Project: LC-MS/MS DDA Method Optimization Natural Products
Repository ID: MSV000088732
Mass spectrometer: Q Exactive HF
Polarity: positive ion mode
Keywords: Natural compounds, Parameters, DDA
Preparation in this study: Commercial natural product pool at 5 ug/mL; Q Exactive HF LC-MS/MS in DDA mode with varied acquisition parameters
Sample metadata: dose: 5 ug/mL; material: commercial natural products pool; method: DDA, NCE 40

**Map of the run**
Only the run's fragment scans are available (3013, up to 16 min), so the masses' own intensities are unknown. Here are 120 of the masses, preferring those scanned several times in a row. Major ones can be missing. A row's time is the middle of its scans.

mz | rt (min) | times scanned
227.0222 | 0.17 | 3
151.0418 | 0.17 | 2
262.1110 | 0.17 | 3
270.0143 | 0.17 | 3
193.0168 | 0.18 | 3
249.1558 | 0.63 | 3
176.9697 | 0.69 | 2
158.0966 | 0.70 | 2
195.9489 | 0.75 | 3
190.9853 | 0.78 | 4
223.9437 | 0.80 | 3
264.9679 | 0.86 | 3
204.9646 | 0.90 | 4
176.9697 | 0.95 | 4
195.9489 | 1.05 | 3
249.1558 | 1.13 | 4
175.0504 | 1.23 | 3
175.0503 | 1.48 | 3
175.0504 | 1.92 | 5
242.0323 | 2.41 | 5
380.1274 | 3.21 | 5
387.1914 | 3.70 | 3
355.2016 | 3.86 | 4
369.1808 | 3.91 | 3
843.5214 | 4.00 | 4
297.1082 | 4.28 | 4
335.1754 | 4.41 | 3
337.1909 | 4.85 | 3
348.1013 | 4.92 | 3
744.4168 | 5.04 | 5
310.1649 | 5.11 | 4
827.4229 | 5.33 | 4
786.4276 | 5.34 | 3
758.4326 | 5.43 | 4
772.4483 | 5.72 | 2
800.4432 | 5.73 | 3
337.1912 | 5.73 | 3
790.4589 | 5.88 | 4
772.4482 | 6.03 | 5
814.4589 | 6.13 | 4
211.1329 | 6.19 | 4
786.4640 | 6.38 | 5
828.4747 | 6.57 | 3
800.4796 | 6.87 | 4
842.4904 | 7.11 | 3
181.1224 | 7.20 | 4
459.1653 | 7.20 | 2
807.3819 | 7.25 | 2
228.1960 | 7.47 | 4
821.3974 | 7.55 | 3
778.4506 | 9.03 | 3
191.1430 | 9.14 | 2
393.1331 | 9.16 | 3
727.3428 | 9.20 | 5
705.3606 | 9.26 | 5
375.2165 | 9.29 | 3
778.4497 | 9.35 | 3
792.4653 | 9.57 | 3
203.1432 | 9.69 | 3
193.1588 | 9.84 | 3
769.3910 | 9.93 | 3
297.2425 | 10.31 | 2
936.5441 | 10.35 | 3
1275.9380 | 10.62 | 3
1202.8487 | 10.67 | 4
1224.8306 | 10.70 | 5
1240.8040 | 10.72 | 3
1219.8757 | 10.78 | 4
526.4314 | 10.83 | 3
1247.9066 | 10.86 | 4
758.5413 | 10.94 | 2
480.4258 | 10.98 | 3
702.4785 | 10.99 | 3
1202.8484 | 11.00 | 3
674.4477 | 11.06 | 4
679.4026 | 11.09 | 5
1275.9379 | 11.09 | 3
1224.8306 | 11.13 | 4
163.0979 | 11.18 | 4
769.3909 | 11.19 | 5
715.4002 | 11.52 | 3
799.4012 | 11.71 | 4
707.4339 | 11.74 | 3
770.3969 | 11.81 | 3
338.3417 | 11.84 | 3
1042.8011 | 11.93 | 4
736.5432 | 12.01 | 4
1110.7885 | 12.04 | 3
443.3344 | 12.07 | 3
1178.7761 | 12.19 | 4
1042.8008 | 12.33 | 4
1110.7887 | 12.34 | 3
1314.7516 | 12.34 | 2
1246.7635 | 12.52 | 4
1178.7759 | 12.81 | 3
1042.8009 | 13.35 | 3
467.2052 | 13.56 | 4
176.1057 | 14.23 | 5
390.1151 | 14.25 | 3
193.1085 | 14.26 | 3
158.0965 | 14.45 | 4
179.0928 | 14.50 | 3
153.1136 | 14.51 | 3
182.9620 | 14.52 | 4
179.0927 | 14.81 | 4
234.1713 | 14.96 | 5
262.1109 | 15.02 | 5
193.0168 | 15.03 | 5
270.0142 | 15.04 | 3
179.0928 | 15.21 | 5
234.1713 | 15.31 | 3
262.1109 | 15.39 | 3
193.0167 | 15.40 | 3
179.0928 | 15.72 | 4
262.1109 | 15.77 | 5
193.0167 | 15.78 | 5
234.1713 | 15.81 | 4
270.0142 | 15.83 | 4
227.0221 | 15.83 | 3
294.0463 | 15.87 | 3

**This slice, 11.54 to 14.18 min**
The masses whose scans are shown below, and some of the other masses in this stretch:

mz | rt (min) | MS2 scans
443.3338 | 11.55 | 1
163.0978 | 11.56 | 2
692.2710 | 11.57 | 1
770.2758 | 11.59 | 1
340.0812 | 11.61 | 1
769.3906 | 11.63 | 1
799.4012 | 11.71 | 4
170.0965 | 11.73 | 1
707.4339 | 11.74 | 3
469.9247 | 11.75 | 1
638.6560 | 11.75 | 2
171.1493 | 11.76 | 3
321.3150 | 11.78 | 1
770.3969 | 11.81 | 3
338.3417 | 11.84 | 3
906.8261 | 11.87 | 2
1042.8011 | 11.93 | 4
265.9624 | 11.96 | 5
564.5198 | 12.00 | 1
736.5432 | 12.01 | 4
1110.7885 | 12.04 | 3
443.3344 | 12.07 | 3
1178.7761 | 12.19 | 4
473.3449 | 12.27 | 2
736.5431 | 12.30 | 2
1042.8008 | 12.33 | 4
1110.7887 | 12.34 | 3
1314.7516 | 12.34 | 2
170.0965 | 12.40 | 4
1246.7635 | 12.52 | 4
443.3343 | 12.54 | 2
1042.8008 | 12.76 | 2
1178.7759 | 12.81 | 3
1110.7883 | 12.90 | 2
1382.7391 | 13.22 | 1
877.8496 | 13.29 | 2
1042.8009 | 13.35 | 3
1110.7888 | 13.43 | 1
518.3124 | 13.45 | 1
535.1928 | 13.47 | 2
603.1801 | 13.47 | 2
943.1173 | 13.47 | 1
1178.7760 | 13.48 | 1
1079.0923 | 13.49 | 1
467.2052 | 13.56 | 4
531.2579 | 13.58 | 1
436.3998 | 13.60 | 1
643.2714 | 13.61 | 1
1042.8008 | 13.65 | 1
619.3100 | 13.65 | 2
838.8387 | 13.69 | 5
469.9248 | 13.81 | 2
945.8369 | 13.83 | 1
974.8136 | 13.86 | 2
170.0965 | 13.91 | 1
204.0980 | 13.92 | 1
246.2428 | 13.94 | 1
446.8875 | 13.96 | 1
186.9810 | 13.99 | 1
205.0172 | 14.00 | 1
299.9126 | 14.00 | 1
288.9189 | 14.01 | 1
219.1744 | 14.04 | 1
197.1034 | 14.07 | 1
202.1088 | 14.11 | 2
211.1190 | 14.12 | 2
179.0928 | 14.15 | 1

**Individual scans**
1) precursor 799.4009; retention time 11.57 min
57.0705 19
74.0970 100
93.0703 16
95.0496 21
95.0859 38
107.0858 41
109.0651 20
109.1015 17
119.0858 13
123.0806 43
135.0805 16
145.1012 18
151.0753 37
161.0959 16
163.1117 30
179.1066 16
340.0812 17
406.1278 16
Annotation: Peaks explained: 123.0806 C8H11O+, 74.0970 C4H12N+. Ion formula probably C42H59N2O13+. (p = 0.61)

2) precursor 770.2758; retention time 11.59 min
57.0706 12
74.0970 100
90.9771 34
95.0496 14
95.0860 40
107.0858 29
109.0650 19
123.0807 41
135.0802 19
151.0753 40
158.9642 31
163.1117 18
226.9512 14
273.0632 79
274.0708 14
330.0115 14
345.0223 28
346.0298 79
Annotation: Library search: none. No formula scored well. Fragments with one fitting formula: 123.0807 C8H11O+, 109.0650 C7H9O+, 107.0858 C8H11+, 95.0860 C7H11+, 74.0970 C4H12N+.

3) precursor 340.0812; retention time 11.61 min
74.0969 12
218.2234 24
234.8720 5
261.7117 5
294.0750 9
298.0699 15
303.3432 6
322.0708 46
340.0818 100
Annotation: Ion formula probably C18H14NO6+. This scan alone may not settle the call.

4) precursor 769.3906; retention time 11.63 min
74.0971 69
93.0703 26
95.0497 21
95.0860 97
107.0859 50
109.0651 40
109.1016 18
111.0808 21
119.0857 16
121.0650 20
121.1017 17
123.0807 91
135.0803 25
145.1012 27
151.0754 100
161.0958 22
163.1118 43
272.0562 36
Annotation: Peaks explained: 151.0754 C9H11O2+, 123.0807 C8H11O+, 95.0860 C7H11+. Likely formula C41H56N2O12 ([M+H]+, ion C41H57N2O12+). (p = 0.86).
Chance of each structure for C41H56N2O12 [M+H]+: CCN(CC)C(=O)COc1cc2c(O)c3c(O)c(C)c4c(c13)C(=O)C(C)(OC=CC(OC)C(C)C(O)C(C)C(O)C(C)C(O)C(C)C=CC=C(C)C(=O)N2)O4: 29% | CCCNCc1c2c(O)c3c(O)c(C)c4c(c3c1O)C(=O)C(C)(OC=CC(OC)C(C)C(OC(C)=O)C(C)C(O)C(C)C(O)C(C)C=CC=C(C)C(=O)N2)O4: 7% | not listed: 64%

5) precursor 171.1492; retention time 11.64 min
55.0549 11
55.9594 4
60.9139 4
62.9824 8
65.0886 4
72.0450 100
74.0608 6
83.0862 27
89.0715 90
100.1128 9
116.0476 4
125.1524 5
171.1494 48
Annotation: Peaks explained: 89.0715 C3H9N2O+, 72.0450 C3H6NO+. Likely formula C9H18N2O ([M+H]+, ion C9H19N2O+). (p = 0.89).
Chance of each structure for C9H18N2O [M+H]+: 3-Cyclohexyl-1,1-dimethylurea, CN(C)C(=O)NC1CCCCC1: 15% | not listed: 85%

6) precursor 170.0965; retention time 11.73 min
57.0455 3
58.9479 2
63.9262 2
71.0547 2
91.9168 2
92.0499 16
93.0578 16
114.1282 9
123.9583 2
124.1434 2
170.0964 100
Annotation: Composition C12H12N+; not identified further. This scan alone may not settle the call. (p = 0.98)

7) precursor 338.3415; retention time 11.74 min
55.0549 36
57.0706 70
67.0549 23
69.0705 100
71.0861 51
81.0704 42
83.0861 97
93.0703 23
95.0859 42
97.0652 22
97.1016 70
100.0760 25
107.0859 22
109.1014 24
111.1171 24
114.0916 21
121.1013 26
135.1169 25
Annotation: Likely formula C22H43NO ([M+H]+, ion C22H44NO+). (p = 0.91)

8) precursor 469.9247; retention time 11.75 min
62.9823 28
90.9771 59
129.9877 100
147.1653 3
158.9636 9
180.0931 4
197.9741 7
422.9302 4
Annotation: Likely inorganic or metal-containing ion. (p = 0.80)

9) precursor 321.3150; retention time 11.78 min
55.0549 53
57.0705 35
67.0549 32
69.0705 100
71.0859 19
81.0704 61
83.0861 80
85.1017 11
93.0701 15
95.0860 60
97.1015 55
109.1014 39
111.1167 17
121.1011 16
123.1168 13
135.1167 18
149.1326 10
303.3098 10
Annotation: Comes out with scan 7, and together they fit one molecule, C22H43NO, as [M+H]+ there and [M+H-NH3]+ here. That would make the ion C22H41O+.

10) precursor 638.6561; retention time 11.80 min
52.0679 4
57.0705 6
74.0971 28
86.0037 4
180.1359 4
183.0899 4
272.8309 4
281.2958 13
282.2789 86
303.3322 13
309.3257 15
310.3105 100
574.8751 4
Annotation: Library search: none. Tentative formulas, best first: C40H84N3O2+, score 0.25.

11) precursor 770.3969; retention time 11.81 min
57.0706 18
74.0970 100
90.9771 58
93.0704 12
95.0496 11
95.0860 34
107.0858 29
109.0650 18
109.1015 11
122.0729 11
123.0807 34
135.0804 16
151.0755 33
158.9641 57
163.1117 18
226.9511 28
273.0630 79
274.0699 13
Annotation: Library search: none. No formula scored well. Fragments with one fitting formula: 151.0755 C9H11O2+, 123.0807 C8H11O+, 107.0858 C8H11+, 95.0860 C7H11+, 74.0970 C4H12N+.

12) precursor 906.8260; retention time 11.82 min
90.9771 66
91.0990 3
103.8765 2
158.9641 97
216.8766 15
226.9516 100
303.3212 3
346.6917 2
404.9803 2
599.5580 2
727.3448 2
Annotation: Likely salt cluster ion. This scan alone may not settle the call. (p = 0.88)

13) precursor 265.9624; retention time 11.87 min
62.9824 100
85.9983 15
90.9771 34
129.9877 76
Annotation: Likely inorganic or metal-containing ion. (p = 0.80)

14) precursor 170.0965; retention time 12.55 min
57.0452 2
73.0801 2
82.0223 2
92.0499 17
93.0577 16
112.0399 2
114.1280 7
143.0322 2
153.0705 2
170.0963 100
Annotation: Composition C12H12N+; not identified further. (p = 1.00) Class: Benzene and substituted derivatives.

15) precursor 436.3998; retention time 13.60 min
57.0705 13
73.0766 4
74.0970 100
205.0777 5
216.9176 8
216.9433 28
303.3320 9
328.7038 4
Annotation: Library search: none. No formula scored well. Fragments with one fitting formula: 74.0970 C4H12N+, 57.0705 C4H9+.

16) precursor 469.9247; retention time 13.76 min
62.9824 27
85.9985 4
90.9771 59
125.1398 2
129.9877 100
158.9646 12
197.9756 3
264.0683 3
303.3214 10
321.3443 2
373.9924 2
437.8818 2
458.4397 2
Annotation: Likely inorganic or metal-containing ion. (p = 0.80)

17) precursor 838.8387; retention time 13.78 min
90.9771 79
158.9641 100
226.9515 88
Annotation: Likely salt cluster ion. This scan alone may not settle the call. (p = 0.88)

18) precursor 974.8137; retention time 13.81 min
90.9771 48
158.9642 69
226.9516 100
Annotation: Likely salt cluster ion. This scan alone may not settle the call. (p = 0.86)

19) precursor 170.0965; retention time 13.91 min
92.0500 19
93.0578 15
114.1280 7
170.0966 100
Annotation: Composition C12H12N+; not identified further. (p = 1.00)

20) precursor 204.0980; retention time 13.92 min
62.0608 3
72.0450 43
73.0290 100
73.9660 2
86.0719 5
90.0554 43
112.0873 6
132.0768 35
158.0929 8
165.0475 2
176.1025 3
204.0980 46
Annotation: Ion formula probably C7H14N3O4+. (p = 0.82)

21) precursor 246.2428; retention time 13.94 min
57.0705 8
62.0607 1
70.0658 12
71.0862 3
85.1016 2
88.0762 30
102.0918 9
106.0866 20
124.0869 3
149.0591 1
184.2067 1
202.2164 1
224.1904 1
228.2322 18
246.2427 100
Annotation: Composition C14H32NO2+; not identified further. (p = 1.00)

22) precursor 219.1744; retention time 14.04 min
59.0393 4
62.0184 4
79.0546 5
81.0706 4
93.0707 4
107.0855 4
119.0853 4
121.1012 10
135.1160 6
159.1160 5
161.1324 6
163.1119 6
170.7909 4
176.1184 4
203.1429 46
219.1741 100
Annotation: Composition C15H23O+; not identified further. (p = 1.00)

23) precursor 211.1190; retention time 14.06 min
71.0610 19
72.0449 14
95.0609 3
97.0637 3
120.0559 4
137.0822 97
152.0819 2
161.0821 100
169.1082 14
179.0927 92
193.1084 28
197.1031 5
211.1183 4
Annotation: Likely formula C9H14N4O2 ([M+H]+, ion C9H15N4O2+). (p = 0.91)

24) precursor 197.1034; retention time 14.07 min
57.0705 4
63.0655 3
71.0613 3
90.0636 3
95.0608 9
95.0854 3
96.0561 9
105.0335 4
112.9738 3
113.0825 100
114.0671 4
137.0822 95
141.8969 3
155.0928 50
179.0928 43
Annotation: Fragments: 137.0822 C6H9N4+, 113.0825 C4H9N4+. Likely formula C8H12N4O2 ([M+H]+, ion C8H13N4O2+). (p = 0.99)

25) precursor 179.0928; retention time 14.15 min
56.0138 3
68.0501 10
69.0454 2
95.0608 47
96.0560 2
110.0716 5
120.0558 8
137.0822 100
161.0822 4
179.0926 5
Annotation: Elutes with scan 24, and together they fit one molecule, C8H12N4O2, as [M+H]+ there and [M+H-H2O]+ here. So this ion is probably C8H11N4O+.

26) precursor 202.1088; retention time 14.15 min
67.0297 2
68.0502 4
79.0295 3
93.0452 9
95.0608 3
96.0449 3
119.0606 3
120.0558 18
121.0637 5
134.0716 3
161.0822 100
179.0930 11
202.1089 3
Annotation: Fragment formulas: 161.0822 C8H9N4+, 120.0558 C6H6N3+, 93.0452 C5H5N2+. Composition C10H12N5+; not identified further. (p = 0.99)

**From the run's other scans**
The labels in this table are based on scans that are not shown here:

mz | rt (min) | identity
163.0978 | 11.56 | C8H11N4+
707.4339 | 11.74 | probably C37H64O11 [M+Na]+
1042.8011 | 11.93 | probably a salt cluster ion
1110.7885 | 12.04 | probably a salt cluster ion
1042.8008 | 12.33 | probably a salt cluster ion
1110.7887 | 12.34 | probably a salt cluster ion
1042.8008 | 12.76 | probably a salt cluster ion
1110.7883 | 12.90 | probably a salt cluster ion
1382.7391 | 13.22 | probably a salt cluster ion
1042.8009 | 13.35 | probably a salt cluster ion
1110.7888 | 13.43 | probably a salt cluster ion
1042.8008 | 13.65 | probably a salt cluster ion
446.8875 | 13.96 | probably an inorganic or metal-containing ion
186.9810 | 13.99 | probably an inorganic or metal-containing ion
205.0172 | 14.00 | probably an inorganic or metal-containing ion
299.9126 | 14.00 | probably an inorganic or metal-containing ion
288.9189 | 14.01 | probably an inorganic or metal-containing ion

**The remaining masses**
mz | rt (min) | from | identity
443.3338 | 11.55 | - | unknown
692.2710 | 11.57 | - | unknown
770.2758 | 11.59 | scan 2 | unknown
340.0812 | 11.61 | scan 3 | tentatively C18H14NO6+
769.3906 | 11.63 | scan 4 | probably C41H56N2O12 [M+H]+
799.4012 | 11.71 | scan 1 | tentatively C42H59N2O13+
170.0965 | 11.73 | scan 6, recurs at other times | probably C12H12N+ (perhaps background, or a peak's tail)
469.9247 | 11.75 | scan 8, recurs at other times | probably an inorganic or metal-containing ion (perhaps background, or a peak's tail)
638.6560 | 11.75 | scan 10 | unknown
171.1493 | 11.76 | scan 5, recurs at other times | probably C9H18N2O [M+H]+ (perhaps background, or a peak's tail)
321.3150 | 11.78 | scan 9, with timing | probably [M+H-NH3]+ of the molecule that gives 338.3417 (C22H43NO)
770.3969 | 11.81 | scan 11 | unknown
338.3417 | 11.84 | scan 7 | probably C22H43NO [M+H]+
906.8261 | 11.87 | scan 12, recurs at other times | probably a salt cluster ion (perhaps background, or a peak's tail)
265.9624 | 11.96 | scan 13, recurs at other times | probably an inorganic or metal-containing ion (perhaps background, or a peak's tail)
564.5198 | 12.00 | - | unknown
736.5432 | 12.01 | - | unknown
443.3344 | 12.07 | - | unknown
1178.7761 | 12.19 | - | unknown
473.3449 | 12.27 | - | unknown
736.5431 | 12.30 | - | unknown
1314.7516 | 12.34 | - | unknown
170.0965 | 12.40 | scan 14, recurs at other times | C12H12N+ (perhaps background, or a peak's tail)
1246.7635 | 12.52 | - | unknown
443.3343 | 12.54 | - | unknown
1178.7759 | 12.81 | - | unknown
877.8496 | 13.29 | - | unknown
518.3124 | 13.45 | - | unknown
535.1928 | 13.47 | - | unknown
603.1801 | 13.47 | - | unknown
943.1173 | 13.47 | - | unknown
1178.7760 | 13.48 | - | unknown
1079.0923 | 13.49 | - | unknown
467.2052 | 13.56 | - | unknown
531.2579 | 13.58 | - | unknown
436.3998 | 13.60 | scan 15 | unknown
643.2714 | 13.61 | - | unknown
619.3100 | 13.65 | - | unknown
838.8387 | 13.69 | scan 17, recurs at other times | probably a salt cluster ion (perhaps background, or a peak's tail)
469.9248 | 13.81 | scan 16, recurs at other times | probably an inorganic or metal-containing ion (perhaps background, or a peak's tail)
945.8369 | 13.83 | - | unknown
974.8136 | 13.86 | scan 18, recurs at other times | probably a salt cluster ion (perhaps background, or a peak's tail)
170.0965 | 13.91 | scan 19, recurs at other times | C12H12N+ (perhaps background, or a peak's tail)
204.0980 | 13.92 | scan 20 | tentatively C7H14N3O4+
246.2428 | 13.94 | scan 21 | C14H32NO2+
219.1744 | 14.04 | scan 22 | C15H23O+
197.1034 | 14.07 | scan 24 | probably C8H12N4O2 [M+H]+
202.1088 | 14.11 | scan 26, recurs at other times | C10H12N5+ (perhaps background, or a peak's tail)
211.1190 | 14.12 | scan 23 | probably C9H14N4O2 [M+H]+
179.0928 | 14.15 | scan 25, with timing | probably [M+H-H2O]+ of the molecule that gives 197.1034 (C8H12N4O2)

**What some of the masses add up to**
- At 11.84 min, 2 masses probably come from one molecule, C22H43NO: 338.3417 [M+H]+ and 321.3150 [M+H-NH3]+.
- At 14.07 min, 2 masses probably come from one molecule, C8H12N4O2: 197.1034 [M+H]+ and 179.0928 [M+H-H2O]+.